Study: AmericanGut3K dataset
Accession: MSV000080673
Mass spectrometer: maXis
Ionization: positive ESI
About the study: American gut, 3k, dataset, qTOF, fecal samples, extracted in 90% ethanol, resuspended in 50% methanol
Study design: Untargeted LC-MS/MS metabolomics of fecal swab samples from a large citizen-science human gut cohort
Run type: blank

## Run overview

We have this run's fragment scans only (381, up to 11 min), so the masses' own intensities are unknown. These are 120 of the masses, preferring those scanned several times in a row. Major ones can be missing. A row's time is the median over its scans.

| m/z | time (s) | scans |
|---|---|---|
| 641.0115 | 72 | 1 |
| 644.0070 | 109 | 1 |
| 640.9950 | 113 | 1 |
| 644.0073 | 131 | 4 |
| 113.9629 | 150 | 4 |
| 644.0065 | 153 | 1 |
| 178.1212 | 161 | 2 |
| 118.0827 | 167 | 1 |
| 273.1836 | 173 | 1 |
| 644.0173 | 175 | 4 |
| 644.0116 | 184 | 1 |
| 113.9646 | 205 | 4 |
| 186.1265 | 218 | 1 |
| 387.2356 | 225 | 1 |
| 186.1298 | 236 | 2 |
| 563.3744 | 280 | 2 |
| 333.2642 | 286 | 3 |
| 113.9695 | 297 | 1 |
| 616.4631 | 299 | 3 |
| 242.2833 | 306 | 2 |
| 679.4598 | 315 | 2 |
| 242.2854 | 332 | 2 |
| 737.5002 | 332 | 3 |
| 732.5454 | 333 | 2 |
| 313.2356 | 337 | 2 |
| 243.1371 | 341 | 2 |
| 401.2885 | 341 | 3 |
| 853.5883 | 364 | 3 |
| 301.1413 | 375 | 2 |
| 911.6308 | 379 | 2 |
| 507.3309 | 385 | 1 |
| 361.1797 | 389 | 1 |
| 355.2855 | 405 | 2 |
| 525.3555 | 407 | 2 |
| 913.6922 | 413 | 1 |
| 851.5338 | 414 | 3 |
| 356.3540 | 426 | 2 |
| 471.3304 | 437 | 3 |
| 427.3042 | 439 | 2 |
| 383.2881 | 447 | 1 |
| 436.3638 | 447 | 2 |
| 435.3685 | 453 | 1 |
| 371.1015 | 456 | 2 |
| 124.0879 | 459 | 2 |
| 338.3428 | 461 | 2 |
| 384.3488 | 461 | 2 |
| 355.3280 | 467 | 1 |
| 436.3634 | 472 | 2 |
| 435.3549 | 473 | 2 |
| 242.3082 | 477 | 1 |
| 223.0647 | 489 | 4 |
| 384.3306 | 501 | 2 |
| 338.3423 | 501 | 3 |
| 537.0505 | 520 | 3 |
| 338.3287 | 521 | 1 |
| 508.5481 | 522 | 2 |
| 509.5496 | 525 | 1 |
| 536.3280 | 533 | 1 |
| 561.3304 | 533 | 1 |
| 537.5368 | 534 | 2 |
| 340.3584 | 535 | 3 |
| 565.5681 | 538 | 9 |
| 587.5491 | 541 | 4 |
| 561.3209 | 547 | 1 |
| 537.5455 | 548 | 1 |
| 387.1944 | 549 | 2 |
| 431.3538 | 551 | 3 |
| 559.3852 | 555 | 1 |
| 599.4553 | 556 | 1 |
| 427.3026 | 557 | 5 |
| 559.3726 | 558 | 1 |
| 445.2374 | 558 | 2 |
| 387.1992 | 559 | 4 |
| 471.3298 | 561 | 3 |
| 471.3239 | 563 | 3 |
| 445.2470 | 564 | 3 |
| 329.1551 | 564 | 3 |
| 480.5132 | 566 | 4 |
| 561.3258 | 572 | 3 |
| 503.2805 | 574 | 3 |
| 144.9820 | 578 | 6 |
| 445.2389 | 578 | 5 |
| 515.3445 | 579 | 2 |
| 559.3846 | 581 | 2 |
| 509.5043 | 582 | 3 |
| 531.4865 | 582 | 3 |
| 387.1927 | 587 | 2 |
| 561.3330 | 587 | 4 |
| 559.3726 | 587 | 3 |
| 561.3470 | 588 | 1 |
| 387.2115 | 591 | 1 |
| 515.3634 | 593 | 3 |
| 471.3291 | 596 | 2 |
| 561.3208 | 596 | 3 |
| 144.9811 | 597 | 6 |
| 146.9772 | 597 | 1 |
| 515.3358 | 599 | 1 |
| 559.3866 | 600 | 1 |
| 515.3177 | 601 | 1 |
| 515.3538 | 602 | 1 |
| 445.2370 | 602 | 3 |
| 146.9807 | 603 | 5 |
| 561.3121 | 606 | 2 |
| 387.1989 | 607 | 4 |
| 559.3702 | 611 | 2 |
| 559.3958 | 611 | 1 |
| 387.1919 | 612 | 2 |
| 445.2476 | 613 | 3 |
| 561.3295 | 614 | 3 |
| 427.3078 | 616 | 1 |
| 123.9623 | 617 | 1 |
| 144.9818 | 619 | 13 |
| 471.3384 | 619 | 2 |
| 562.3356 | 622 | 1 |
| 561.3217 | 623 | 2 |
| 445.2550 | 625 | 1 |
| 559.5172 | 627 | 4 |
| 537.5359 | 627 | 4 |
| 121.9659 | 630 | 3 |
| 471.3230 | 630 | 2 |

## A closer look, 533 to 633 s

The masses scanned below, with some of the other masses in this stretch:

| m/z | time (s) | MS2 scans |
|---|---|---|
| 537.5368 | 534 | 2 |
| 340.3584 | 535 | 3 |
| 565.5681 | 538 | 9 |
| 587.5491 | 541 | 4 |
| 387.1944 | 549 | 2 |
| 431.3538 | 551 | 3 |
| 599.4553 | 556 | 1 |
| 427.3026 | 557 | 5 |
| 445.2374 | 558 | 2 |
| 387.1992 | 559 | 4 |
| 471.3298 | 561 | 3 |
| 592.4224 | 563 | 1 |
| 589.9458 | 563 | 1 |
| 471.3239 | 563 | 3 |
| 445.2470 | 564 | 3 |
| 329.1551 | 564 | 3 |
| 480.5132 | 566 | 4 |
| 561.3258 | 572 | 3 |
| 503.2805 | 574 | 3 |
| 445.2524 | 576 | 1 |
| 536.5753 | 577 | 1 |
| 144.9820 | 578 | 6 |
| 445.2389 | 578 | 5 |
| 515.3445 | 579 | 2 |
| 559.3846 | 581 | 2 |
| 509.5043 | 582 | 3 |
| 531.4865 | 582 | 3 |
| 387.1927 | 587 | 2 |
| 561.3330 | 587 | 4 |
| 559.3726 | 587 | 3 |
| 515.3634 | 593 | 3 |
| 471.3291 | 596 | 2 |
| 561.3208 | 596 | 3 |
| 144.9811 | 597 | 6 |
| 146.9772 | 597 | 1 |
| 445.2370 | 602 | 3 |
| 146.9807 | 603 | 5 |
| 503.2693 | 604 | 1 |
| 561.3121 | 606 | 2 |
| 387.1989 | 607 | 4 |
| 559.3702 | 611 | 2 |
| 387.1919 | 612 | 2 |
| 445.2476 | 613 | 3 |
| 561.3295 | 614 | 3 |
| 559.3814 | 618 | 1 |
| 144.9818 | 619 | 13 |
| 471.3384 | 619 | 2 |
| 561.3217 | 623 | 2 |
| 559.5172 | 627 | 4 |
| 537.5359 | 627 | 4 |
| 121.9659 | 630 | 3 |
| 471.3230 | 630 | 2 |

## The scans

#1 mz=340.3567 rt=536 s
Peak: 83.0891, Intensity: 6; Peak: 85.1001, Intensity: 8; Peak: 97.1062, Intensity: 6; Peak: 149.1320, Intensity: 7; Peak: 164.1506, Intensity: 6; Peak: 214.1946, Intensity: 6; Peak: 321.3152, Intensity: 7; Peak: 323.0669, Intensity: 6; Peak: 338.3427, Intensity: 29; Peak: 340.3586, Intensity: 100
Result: Ion formula probably C22H46NO+.

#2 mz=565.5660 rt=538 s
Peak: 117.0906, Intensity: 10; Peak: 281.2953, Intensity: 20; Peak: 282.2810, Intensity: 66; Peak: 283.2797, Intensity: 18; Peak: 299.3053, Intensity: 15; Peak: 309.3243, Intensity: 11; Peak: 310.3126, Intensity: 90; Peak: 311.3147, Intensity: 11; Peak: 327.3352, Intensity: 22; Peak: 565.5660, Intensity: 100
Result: Ion formula C36H73N2O2+; adduct and structure open. A better scan would help confirm this.

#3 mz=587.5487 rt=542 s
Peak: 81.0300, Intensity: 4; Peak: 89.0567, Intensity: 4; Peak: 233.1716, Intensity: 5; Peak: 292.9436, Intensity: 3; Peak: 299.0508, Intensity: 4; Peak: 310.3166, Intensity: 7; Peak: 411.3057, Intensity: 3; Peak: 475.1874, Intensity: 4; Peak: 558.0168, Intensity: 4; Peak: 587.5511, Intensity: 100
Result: Ion formula probably C36H72N2NaO2+. This ion alone may not settle the call.

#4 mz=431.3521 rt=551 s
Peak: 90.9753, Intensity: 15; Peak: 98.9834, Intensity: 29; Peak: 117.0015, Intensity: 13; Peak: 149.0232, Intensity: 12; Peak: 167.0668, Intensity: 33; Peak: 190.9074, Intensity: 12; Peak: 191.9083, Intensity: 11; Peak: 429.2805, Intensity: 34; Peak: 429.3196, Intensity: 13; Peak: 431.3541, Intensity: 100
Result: Ion formula probably C28H47O3+. Some main peaks are unassigned, so the spectrum may be mixed.

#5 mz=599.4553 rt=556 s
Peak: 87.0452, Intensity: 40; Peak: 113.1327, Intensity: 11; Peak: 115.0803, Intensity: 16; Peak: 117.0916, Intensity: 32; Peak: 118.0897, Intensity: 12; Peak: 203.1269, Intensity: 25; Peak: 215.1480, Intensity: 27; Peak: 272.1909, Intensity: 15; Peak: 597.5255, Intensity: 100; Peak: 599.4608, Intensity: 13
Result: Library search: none. No formula scored well.

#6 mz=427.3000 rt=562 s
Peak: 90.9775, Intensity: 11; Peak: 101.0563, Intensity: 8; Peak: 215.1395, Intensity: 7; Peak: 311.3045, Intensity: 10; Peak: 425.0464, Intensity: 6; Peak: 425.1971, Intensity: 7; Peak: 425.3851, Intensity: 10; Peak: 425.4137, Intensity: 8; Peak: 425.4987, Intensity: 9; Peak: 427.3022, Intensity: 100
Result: Ion formula probably C22H44NaO6+. A better scan would help confirm this.

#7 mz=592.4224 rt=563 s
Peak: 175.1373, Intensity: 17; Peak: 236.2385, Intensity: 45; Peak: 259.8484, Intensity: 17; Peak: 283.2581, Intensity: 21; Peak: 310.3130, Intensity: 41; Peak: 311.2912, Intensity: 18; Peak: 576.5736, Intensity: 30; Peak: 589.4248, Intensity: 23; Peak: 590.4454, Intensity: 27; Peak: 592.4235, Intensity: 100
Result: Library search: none. No formula scored well.

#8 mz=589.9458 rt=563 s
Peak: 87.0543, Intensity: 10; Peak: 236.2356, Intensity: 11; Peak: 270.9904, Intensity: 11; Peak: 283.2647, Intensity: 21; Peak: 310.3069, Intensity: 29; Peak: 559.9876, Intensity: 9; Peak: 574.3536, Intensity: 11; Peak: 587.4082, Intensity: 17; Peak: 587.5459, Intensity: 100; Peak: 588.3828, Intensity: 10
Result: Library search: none. No formula scored well.

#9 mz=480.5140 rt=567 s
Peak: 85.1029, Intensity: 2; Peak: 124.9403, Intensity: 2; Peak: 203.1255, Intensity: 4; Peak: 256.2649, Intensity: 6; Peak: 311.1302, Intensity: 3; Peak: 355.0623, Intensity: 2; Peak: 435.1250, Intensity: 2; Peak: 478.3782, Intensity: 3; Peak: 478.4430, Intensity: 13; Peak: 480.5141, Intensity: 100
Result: Ion formula probably C32H66NO+.

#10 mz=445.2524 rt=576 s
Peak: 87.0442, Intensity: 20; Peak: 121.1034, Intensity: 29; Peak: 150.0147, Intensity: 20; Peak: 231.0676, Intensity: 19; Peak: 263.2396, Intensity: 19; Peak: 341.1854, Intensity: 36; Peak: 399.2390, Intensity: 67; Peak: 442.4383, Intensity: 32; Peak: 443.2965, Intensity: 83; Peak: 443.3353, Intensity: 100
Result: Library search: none. No formula scored well.

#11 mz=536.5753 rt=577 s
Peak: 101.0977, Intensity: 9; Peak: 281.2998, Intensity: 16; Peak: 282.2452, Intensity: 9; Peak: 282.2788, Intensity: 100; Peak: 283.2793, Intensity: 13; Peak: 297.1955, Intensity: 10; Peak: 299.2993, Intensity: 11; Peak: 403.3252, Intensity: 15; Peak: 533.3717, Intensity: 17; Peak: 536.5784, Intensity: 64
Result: Ion formula probably C36H74NO+. (p = 0.61).
Peaks:
282.2788: C18H36NO+
536.5784: C36H74NO+ (precursor)

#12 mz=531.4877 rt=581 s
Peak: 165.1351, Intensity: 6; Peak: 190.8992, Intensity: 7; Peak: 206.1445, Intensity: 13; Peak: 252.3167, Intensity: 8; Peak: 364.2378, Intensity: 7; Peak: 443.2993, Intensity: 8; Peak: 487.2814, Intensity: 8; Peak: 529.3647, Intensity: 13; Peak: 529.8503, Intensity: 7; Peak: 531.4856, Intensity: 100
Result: Ion formula probably C32H64N2NaO2+. This ion alone may not settle the call.

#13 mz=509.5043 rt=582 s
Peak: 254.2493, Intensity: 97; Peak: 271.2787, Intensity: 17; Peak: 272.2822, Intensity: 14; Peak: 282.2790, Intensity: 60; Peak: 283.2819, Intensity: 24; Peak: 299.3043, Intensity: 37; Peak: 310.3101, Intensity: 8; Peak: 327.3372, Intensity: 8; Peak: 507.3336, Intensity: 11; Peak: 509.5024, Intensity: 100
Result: Ion formula probably C32H65N2O2+. A better scan would help confirm this.

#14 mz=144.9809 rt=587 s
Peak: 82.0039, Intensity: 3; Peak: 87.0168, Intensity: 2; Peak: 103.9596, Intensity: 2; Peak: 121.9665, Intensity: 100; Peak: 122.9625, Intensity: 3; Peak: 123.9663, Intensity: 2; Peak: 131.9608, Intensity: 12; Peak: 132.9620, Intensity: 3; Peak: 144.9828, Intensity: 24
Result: Likely inorganic or metal-containing ion. (p = 0.80)

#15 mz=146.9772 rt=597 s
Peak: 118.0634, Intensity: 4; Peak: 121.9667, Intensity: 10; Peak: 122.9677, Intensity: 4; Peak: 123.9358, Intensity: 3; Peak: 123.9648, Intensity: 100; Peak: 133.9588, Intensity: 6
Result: Likely inorganic or metal-containing ion. (p = 0.80)

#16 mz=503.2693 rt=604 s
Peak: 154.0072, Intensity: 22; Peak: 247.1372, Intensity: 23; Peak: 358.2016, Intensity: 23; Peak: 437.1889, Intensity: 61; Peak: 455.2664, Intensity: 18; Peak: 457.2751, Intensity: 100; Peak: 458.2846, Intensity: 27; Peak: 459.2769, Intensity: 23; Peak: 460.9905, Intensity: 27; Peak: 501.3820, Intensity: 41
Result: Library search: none. No formula scored well. Neutral losses: CO2 to 459.2769, CH4S to 455.2664.

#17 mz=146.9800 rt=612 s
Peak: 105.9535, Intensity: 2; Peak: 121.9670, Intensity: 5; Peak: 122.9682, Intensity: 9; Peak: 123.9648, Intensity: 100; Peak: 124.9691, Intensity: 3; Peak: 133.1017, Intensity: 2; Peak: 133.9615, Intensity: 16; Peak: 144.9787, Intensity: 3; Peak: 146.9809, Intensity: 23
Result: Likely inorganic or metal-containing ion. (p = 0.80)

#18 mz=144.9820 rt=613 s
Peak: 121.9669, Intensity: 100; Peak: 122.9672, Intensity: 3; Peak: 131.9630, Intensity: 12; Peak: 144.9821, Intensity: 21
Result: Likely inorganic or metal-containing ion. (p = 0.80)

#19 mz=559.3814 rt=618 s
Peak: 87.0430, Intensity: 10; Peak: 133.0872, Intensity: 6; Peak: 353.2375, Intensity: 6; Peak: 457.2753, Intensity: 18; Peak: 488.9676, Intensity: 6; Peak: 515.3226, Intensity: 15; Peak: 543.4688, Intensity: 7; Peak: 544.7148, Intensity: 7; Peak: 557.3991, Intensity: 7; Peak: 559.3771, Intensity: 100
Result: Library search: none. No formula scored well.

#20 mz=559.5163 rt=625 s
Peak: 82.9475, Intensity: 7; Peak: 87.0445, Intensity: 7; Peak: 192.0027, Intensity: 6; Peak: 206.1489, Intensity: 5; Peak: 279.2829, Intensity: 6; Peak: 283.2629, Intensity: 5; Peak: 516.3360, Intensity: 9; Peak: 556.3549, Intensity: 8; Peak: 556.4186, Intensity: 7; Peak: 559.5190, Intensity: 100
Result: Ion formula probably C34H68N2NaO2+. This ion alone may not settle the call.

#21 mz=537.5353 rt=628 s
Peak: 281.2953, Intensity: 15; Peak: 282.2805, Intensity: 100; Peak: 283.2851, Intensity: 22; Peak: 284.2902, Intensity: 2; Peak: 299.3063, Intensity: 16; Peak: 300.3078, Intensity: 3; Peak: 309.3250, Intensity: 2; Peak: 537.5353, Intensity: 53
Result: Ion formula C34H69N2O2+; adduct and structure open.

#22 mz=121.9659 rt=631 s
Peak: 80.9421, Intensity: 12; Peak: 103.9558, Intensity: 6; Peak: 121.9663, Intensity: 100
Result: Likely inorganic or metal-containing ion. A better scan would help confirm this. (p = 0.67)

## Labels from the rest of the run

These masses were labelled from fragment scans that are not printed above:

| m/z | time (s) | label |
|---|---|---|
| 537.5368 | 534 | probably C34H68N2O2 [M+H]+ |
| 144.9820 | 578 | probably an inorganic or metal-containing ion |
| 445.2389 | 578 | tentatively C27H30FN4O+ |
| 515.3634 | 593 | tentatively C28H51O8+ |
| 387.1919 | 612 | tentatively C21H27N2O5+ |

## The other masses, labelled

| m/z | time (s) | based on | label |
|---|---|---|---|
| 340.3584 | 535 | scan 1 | tentatively C22H46NO+ |
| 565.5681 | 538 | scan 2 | probably C36H73N2O2+ |
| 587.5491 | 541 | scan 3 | tentatively C36H72N2NaO2+ |
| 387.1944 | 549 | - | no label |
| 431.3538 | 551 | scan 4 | tentatively C28H47O3+ (the spectrum may be mixed) |
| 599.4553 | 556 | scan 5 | no label |
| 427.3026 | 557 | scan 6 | tentatively C22H44NaO6+ |
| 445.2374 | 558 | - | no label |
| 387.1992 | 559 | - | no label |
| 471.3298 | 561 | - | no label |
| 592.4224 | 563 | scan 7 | no label |
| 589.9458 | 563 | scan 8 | no label |
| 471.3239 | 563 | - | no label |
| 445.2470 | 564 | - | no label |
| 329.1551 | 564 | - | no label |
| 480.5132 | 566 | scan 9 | tentatively C32H66NO+ |
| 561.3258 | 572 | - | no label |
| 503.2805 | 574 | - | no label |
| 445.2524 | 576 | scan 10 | no label |
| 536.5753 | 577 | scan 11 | tentatively C36H74NO+ |
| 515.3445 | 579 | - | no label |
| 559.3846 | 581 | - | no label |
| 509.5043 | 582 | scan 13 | tentatively C32H65N2O2+ |
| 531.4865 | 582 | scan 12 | tentatively C32H64N2NaO2+ |
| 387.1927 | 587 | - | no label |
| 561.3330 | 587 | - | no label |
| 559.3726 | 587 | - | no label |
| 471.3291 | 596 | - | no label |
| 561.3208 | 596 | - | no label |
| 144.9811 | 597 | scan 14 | probably an inorganic or metal-containing ion |
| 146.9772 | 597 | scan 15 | probably an inorganic or metal-containing ion |
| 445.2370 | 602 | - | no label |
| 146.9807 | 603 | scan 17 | probably an inorganic or metal-containing ion |
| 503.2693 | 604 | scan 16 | no label |
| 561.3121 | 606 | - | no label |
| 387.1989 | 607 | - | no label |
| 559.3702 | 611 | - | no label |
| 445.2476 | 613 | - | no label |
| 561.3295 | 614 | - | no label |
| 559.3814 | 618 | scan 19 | no label |
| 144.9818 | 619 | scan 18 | probably an inorganic or metal-containing ion |
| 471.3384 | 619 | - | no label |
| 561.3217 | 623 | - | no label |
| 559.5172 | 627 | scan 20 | tentatively C34H68N2NaO2+ |
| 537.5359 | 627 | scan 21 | probably C34H69N2O2+ |
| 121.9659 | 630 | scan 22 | probably an inorganic or metal-containing ion |
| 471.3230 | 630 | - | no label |